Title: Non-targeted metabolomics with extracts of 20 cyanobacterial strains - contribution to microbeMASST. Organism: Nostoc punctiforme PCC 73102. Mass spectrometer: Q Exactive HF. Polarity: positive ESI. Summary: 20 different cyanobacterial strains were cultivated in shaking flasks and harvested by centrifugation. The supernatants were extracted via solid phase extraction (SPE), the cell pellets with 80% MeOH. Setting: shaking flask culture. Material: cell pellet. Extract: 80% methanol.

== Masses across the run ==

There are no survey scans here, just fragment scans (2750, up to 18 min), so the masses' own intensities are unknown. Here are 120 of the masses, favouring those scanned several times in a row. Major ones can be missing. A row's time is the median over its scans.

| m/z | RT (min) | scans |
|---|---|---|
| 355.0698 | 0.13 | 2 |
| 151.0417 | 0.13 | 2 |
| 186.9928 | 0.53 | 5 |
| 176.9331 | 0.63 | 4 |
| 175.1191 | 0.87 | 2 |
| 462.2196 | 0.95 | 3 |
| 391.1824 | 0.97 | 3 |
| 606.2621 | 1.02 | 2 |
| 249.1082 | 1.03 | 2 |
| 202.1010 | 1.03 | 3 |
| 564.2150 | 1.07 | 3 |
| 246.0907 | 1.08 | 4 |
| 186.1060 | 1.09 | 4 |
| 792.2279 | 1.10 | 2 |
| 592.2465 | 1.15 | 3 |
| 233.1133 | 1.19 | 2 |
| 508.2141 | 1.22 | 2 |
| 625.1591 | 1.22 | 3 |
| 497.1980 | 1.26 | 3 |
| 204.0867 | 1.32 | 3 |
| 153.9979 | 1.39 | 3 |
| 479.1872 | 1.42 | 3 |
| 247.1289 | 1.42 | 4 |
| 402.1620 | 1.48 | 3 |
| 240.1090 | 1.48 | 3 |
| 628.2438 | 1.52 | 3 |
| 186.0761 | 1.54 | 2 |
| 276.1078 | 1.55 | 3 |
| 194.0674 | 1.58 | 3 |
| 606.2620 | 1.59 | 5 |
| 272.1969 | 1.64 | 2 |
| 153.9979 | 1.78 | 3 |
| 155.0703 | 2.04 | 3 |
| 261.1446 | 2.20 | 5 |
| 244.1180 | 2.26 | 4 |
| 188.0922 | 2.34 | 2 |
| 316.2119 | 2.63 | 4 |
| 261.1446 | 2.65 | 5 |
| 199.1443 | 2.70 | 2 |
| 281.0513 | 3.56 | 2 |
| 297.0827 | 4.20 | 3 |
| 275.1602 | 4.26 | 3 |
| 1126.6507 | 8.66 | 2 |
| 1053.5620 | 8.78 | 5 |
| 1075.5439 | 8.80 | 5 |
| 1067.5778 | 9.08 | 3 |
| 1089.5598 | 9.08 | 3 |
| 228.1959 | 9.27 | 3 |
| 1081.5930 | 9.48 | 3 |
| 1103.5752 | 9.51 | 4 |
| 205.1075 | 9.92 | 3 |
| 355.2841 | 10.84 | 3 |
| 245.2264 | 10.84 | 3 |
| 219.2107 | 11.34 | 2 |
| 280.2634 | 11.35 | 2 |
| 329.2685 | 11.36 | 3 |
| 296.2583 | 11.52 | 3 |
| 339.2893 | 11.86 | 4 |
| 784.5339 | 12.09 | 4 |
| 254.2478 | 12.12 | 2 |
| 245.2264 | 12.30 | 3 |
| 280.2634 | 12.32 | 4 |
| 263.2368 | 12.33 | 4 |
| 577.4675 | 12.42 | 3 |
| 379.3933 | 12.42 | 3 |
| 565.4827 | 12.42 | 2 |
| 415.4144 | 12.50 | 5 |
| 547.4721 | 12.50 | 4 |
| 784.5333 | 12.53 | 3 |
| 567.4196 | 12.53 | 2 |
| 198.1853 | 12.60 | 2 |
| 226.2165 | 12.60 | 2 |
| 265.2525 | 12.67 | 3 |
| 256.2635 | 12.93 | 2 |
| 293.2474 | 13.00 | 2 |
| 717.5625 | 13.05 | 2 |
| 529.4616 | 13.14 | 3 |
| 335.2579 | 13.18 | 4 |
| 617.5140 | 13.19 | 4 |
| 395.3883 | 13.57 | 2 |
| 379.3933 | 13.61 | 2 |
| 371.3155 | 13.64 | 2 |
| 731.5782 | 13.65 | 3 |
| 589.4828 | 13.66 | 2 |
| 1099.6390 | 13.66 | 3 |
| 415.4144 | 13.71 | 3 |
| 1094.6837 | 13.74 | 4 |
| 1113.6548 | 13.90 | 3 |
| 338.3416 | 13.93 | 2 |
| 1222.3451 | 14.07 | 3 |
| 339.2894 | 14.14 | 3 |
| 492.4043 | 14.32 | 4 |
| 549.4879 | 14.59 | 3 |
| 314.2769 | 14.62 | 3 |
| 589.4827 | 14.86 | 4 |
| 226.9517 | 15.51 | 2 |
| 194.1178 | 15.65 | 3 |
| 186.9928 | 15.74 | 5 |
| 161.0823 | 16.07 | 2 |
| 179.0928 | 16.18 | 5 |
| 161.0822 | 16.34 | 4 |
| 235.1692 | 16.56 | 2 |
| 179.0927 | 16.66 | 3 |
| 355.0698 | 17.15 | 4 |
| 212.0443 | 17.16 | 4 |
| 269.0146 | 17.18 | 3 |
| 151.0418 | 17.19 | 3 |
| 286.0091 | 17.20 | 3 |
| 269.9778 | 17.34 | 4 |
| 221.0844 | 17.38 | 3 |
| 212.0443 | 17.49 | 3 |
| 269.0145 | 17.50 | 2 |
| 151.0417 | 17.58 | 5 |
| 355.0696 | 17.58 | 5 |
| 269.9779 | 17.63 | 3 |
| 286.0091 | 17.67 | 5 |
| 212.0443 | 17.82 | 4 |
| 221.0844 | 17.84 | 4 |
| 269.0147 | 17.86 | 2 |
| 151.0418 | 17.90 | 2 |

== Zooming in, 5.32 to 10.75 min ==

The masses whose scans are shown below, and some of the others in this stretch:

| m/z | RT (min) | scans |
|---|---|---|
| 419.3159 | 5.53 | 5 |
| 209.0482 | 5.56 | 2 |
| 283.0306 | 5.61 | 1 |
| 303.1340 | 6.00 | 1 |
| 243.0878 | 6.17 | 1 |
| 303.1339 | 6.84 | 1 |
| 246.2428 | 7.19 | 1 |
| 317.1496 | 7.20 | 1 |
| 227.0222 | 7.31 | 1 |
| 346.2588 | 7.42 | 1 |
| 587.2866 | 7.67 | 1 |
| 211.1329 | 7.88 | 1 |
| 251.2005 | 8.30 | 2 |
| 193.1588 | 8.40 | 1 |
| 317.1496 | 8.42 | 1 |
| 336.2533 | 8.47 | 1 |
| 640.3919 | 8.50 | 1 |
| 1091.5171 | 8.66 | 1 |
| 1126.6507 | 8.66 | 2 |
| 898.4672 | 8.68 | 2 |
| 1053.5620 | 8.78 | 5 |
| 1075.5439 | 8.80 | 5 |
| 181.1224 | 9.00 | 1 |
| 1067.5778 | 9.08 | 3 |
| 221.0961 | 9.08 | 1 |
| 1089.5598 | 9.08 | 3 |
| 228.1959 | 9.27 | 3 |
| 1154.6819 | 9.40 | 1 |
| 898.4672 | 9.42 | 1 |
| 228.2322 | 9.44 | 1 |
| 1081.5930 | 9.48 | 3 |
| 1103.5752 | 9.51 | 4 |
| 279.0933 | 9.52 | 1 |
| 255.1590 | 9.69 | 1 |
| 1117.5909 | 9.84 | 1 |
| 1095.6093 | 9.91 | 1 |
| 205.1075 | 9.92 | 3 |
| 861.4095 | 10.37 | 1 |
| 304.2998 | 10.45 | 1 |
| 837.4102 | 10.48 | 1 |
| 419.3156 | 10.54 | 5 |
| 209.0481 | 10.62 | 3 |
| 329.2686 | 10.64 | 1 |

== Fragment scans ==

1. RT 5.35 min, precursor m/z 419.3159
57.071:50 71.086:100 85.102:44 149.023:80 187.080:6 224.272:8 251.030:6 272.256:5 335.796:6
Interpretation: Fragments with one fitting formula: 85.102 C6H13+, 71.086 C5H11+. No formula scored well. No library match.

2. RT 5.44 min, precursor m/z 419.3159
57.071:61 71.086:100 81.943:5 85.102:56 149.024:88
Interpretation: Fragments with one fitting formula: 85.102 C6H13+, 71.086 C5H11+. No formula scored well. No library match.

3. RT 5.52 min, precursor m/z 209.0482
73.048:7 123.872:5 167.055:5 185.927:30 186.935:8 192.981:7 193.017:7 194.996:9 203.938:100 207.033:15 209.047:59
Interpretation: Reads as inorganic or metal-containing ion. This scan alone may not settle the call.

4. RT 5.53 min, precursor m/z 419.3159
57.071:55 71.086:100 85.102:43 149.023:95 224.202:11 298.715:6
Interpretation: Fragments with one fitting formula: 149.023 C8H5O3+, 85.102 C6H13+, 71.086 C5H11+. Commonly read as 149.023 (phthalate), though other structures fit. No formula scored well. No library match.

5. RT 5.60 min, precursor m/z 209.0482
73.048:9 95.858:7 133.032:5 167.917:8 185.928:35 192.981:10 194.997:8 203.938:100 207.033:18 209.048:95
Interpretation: Reads as inorganic or metal-containing ion.

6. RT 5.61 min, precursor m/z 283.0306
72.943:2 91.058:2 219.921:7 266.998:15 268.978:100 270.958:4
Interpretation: Reads as inorganic or metal-containing ion.

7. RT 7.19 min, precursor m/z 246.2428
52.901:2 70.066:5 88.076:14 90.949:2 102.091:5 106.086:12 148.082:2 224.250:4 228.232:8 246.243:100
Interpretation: Composition C14H32NO2+; not identified further.
Peak formulas, by exact mass:
- m/z 228.232 C14H30NO+ (H2O lost)
- m/z 246.243 precursor

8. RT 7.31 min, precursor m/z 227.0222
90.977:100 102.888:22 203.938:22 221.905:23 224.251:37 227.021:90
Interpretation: Reads as inorganic or metal-containing ion.

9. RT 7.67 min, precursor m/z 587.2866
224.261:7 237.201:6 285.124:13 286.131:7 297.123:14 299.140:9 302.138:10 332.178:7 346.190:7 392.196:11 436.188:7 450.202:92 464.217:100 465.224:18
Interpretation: Ion C33H39N4O6+, likely [M+H]+ of C33H38N4O6; structure open.

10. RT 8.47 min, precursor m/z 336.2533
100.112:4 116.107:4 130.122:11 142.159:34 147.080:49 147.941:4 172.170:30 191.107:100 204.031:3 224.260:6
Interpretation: Composition C20H34NO3+; not identified further.
Peak formulas, by exact mass:
- m/z 100.112 C6H14N+
- m/z 116.107 C6H14NO+
- m/z 130.122 C7H16NO+
- m/z 142.159 C9H20N+
- m/z 147.080 C10H11O+
- m/z 172.170 C10H22NO+
- m/z 191.107 C12H15O2+

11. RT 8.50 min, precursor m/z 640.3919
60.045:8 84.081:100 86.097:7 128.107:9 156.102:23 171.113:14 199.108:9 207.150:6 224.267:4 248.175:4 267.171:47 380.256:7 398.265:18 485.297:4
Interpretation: Best ion formula, uncertain: C31H54N5O9+.
Peak formulas, by exact mass:
- m/z 60.045 C2H6NO+
- m/z 84.081 C5H10N+
- m/z 86.097 C5H12N+
- m/z 128.107 C7H14NO+
- m/z 156.102 C8H14NO2+
- m/z 171.113 C8H15N2O2+
- m/z 199.108 C9H15N2O3+
- m/z 207.150 C12H19N2O+
- m/z 267.171 C14H23N2O3+
- m/z 380.256 C20H34N3O4+
- m/z 398.265 C20H36N3O5+

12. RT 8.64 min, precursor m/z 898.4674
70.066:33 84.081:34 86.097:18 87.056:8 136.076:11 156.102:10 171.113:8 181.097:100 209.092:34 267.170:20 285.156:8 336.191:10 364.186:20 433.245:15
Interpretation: Fragments with one fitting formula: 136.076 C8H10NO+, 87.056 C3H7N2O+, 86.097 C5H12N+, 84.081 C5H10N+, 70.066 C4H8N+. Commonly read as 86.097 (leucine or isoleucine immonium), 84.081 (lysine or pipecolate immonium), 70.066 (proline immonium), though other structures fit. No formula scored well. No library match.

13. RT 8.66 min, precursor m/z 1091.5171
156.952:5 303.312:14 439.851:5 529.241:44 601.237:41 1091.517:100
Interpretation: Best ion formula, uncertain: C51H76KN10O14+. Another ion of the same compound would help confirm this.

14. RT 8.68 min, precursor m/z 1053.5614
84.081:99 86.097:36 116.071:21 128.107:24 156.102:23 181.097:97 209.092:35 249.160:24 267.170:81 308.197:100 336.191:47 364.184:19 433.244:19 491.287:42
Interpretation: Tentatively Nostopeptolide 1052, CCC(C)C(NC(C)=O)C(=O)NC1COC(=O)C2CCCN2C(=O)C(Cc2ccc(O)cc2)NC(=O)C(CC(N)=O)NC(=O)CNC(=O)C(CC(C)C)NC(=O)CC(=O)C(CC(C)C)NC(=O)C2CC(C)CN2C1=O or a related isomer (C51H76N10O14, [M+H]+).
Candidates for C51H76N10O14 [M+H]+, with the chance of each:
- Nostopeptolide 1052, CCC(C)C(NC(C)=O)C(=O)NC1COC(=O)C2CCCN2C(=O)C(Cc2ccc(O)cc2)NC(=O)C(CC(N)=O)NC(=O)CNC(=O)C(CC(C)C)NC(=O)CC(=O)C(CC(C)C)NC(=O)C2CC(C)CN2C1=O (12%)
- none of these (88%)
Peak formulas, by exact mass:
- m/z 84.081 C5H10N+
- m/z 86.097 C5H12N+
- m/z 116.071 C5H10NO2+
- m/z 128.107 C7H14NO+
- m/z 156.102 C8H14NO2+
- m/z 181.097 C9H13N2O2+
- m/z 209.092 C10H13N2O3+
- m/z 249.160 C14H21N2O2+
- m/z 267.170 C14H23N2O3+
- m/z 308.197 C14H24N6O2+•
- m/z 336.191 C15H24N6O3+•
- m/z 364.184 C13H26N5O7+

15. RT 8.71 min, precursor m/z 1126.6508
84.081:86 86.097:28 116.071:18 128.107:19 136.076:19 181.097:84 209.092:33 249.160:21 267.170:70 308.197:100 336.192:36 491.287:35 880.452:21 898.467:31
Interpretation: Fragments with one fitting formula: 136.076 C8H10NO+, 128.107 C7H14NO+, 116.071 C5H10NO2+, 86.097 C5H12N+, 84.081 C5H10N+. Commonly read as 136.076 (tyrosine immonium), 86.097 (leucine or isoleucine immonium), 84.081 (lysine or pipecolate immonium), though other structures fit. No formula scored well. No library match.

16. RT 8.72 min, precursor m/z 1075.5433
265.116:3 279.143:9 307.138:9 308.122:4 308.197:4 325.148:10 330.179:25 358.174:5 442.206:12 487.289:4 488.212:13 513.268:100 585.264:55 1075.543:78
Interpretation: Elutes with scan 14, and the two masses fit one molecule, C51H76N10O14, as [M+H]+ there and [M+Na]+ here. The ion is then C51H76N10NaO14+.
Candidates for C51H76N10O14 [M+Na]+, with the chance of each:
- Nostopeptolide 1052, CCC(C)C(NC(C)=O)C(=O)NC1COC(=O)C2CCCN2C(=O)C(Cc2ccc(O)cc2)NC(=O)C(CC(N)=O)NC(=O)CNC(=O)C(CC(C)C)NC(=O)CC(=O)C(CC(C)C)NC(=O)C2CC(C)CN2C1=O (12%)
- none of these (88%)
Peak formulas, by exact mass:
- m/z 325.148 C9H21N6O7+
- m/z 1075.543 precursor

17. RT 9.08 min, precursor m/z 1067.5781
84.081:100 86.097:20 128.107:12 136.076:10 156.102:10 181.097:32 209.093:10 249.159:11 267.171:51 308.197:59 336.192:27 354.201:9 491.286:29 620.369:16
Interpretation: Tentatively Nostopeptolide A2, CCCC(=O)NC(C(=O)NC1COC(=O)C2CCCN2C(=O)C(Cc2ccc(O)cc2)NC(=O)C(CC(N)=O)NC(=O)CNC(=O)C(CC(C)C)NC(=O)CC(=O)C(CC(C)C)NC(=O)C2CC(C)CN2C1=O)C(C)C or a related isomer (C52H78N10O14, [M+H]+).
Peak formulas, by exact mass:
- m/z 84.081 C5H10N+
- m/z 86.097 C5H12N+
- m/z 128.107 C7H14NO+
- m/z 136.076 C8H10NO+
- m/z 156.102 C8H14NO2+
- m/z 181.097 C9H13N2O2+
- m/z 209.093 C10H13N2O3+
- m/z 249.159 C12H19N5O+•
- m/z 267.171 C14H23N2O3+
- m/z 308.197 C14H24N6O2+•
- m/z 336.192 C15H24N6O3+•
- m/z 354.201 C13H24N9O3+
- m/z 620.369 C32H46N9O4+

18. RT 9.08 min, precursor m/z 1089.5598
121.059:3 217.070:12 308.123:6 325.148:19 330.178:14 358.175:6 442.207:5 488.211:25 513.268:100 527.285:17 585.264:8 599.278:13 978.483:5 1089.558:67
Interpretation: Elutes with scan 17, and the two masses fit one molecule, C52H78N10O14, as [M+H]+ there and [M+Na]+ here. Tentatively Nostopeptolide A2, CCCC(=O)NC(C(=O)NC1COC(=O)C2CCCN2C(=O)C(Cc2ccc(O)cc2)NC(=O)C(CC(N)=O)NC(=O)CNC(=O)C(CC(C)C)NC(=O)CC(=O)C(CC(C)C)NC(=O)C2CC(C)CN2C1=O)C(C)C or a related isomer (C52H78N10O14, [M+Na]+). Another ion of the same compound would help confirm this.
Peak formulas, by exact mass:
- m/z 325.148 C9H21N6O7+
- m/z 330.178 C13H24N5O5+
- m/z 1089.558 precursor

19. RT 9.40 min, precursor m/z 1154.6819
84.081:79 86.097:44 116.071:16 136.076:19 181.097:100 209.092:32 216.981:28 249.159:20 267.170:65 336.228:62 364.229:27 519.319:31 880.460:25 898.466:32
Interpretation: Fragments with one fitting formula: 116.071 C5H10NO2+, 86.097 C5H12N+, 84.081 C5H10N+. Commonly read as 86.097 (leucine or isoleucine immonium), 84.081 (lysine or pipecolate immonium), though other structures fit. No formula scored well. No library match.

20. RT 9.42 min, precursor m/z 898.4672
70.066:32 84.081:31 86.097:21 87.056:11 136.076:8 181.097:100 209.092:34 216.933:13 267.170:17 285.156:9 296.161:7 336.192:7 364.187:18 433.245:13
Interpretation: Fragments with one fitting formula: 136.076 C8H10NO+, 87.056 C3H7N2O+, 86.097 C5H12N+, 84.081 C5H10N+, 70.066 C4H8N+. Commonly read as 86.097 (leucine or isoleucine immonium), 84.081 (lysine or pipecolate immonium), 70.066 (proline immonium), though other structures fit. No formula scored well. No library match.

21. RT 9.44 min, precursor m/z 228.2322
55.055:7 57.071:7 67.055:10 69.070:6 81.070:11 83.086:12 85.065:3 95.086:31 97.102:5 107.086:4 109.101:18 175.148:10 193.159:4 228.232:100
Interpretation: Composition C14H30NO+; not identified further.
Peak formulas, by exact mass:
- m/z 55.055 C4H7+
- m/z 57.071 C4H9+
- m/z 67.055 C5H7+
- m/z 69.070 C5H9+
- m/z 81.070 C6H9+
- m/z 83.086 C6H11+
- m/z 85.065 C5H9O+
- m/z 95.086 C7H11+
- m/z 97.102 C7H13+
- m/z 107.086 C8H11+
- m/z 109.101 C8H13+
- m/z 228.232 precursor

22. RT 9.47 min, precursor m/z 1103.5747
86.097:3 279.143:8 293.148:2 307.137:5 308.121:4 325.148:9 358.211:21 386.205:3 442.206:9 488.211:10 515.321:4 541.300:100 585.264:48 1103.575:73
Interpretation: Composition C53H80N10NaO14+; not identified further. Another ion of the same compound would help confirm this. Some main peaks are unassigned, so the spectrum may be mixed.

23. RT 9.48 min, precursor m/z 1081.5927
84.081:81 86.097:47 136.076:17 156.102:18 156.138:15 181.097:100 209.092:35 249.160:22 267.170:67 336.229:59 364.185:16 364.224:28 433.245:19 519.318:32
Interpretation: Formula C53H80N10O14, ion [M+H]+. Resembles nostopeptolide A1 (CCCC(=O)NC(C(=O)NC1COC(=O)C2CCCN2C(=O)C(Cc2ccc(O)cc2)NC(=O)C(CC(N)=O)NC(=O)CNC(=O)C(CC(C)C)NC(=O)CC(=O)C(CC(C)C)NC(=O)C2CC(C)CN2C1=O)C(C)CC) but not peak for peak; possibly an isomer. Belongs to Organic acids and derivatives / Peptidomimetics.
Peak formulas, by exact mass:
- m/z 84.081 C5H10N+
- m/z 181.097 C9H13N2O2+
- m/z 209.092 C10H13N2O3+
- m/z 249.160 C14H21N2O2+
- m/z 267.170 C14H23N2O3+
- m/z 336.229 C18H30N3O3+
- m/z 364.224 C19H30N3O4+

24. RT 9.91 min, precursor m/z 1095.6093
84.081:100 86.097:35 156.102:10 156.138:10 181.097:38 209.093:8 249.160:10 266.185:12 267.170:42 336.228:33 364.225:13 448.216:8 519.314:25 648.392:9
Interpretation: Fragments with one fitting formula: 156.102 C8H14NO2+, 86.097 C5H12N+, 84.081 C5H10N+. Commonly read as 86.097 (leucine or isoleucine immonium), 84.081 (lysine or pipecolate immonium), though other structures fit. No formula scored well. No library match.

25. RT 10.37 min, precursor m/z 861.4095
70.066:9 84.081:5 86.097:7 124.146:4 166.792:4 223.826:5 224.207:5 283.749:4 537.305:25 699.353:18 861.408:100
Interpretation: Mass differences fit C12H20O10 to 537.305. Fragments with one fitting formula: 86.097 C5H12N+, 84.081 C5H10N+, 70.066 C4H8N+. Commonly read as 86.097 (leucine or isoleucine immonium), 84.081 (lysine or pipecolate immonium), 70.066 (proline immonium), though other structures fit. No formula scored well. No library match.

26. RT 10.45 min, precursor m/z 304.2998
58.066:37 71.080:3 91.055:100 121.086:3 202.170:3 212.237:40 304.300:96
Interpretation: Benzododecinium, CCCCCCCCCCCC[N+](C)(C)Cc1ccccc1 or a close isomer (C21H38N, [M]+). Class: Benzene and substituted derivatives.
Peak formulas, by exact mass:
- m/z 58.066 C3H8N+
- m/z 91.055 C7H7+
- m/z 212.237 C14H30N+ (C7H8 lost)
- m/z 304.300 precursor

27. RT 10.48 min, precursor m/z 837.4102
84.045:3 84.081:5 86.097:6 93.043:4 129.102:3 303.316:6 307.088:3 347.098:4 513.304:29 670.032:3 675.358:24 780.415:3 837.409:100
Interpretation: Mass differences fit C6H10O5 to 675.358. Fragments with one fitting formula: 86.097 C5H12N+, 84.081 C5H10N+. Commonly read as 86.097 (leucine or isoleucine immonium), 84.081 (lysine or pipecolate immonium), though other structures fit. No formula scored well. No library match.

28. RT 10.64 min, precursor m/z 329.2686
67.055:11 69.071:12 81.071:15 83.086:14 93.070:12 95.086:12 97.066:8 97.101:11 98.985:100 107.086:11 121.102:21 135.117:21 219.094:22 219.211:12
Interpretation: Best ion formula, uncertain: C19H37O4+. This spectrum alone may not be enough to confirm it.
Peak formulas, by exact mass:
- m/z 67.055 C5H7+
- m/z 69.071 C5H9+
- m/z 81.071 C6H9+
- m/z 83.086 C6H11+
- m/z 93.070 C7H9+
- m/z 95.086 C7H11+
- m/z 97.066 C6H9O+
- m/z 97.101 C7H13+
- m/z 107.086 C8H11+
- m/z 121.102 C9H13+
- m/z 135.117 C10H15+
- m/z 219.211 C16H27+

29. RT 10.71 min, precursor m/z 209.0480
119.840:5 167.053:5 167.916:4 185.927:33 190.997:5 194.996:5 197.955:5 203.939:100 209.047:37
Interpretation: Reads as inorganic or metal-containing ion.

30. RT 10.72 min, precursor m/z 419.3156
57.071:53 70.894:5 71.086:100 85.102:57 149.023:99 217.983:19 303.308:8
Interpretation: Tentative formulas, best first: C26H43O4+, score 0.79. Top candidate: [M+H]+ of C26H42O4. Assuming C26H43O4+: assigned ions: 149.023 C8H5O3+, 85.102 C6H13+, 71.086 C5H11+, 57.071 C4H9+. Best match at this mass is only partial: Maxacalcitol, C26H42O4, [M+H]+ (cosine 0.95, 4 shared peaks).

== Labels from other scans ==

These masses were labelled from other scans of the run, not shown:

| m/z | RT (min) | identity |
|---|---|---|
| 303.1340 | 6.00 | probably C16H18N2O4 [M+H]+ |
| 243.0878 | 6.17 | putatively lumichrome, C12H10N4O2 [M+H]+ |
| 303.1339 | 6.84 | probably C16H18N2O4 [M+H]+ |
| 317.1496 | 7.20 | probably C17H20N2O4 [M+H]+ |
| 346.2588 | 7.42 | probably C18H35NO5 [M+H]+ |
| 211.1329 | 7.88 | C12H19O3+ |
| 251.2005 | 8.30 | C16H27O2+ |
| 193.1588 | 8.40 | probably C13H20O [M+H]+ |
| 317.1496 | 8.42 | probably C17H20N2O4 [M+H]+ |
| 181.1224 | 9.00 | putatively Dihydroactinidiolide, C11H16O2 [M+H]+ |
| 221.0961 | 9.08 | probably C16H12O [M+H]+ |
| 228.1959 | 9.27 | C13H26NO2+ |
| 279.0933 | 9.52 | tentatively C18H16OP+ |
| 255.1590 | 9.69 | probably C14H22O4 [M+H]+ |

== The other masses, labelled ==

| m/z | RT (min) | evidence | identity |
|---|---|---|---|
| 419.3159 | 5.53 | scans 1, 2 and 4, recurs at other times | unassigned (perhaps background, or a peak's tail) |
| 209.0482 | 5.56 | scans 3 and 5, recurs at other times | probably an inorganic or metal-containing ion (perhaps background, or a peak's tail) |
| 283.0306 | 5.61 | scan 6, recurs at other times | probably an inorganic or metal-containing ion (perhaps background, or a peak's tail) |
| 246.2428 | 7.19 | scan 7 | C14H32NO2+ |
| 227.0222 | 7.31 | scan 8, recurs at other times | probably an inorganic or metal-containing ion (perhaps background, or a peak's tail) |
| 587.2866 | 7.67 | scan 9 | probably C33H38N4O6 [M+H]+ |
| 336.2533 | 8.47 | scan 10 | C20H34NO3+ |
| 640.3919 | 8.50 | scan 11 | tentatively C31H54N5O9+ |
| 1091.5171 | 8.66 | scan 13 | tentatively C51H76KN10O14+ |
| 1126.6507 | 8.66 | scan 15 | unassigned |
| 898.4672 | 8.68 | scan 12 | unassigned |
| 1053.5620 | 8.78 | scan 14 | tentatively Nostopeptolide 1052 or an isomer, C51H76N10O14 [M+H]+ |
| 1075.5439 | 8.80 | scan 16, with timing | probably [M+Na]+ of the molecule that gives 1053.5620 (tentatively Nostopeptolide 1052 or an isomer) |
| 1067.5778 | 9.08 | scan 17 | tentatively Nostopeptolide A2 or an isomer, C52H78N10O14 [M+H]+ |
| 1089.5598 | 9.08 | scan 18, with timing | probably [M+Na]+ of the molecule that gives 1067.5778 (tentatively Nostopeptolide A2 or an isomer) |
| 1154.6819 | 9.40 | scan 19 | unassigned |
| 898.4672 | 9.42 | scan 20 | unassigned |
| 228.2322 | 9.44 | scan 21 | C14H30NO+ |
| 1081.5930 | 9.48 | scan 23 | tentatively nostopeptolide A1 or an isomer, C53H80N10O14 [M+H]+ |
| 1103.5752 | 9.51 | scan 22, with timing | probably [M+Na]+ of the molecule that gives 1081.5930 (tentatively nostopeptolide A1 or an isomer) |
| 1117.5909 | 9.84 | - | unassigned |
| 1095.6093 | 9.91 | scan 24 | unassigned |
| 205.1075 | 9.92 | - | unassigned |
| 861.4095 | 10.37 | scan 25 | unassigned |
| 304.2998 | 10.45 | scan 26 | Benzododecinium or an isomer, C21H38N [M]+, usually a lab contaminant |
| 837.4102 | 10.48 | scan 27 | unassigned |
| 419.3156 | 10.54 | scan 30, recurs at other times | unassigned (perhaps background, or a peak's tail) |
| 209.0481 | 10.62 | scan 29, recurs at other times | probably an inorganic or metal-containing ion (perhaps background, or a peak's tail) |
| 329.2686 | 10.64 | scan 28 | tentatively C19H37O4+ |

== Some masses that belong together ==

- At 8.78 min, 2 masses probably come from one molecule, tentatively Nostopeptolide 1052 or an isomer (C51H76N10O14): 1053.5620 [M+H]+ and 1075.5439 [M+Na]+.
- At 9.08 min, 2 masses probably come from one molecule, tentatively Nostopeptolide A2 or an isomer (C52H78N10O14): 1067.5778 [M+H]+ and 1089.5598 [M+Na]+.
- At 9.48 min, 2 masses probably come from one molecule, tentatively nostopeptolide A1 or an isomer (C53H80N10O14): 1081.5930 [M+H]+ and 1103.5752 [M+Na]+.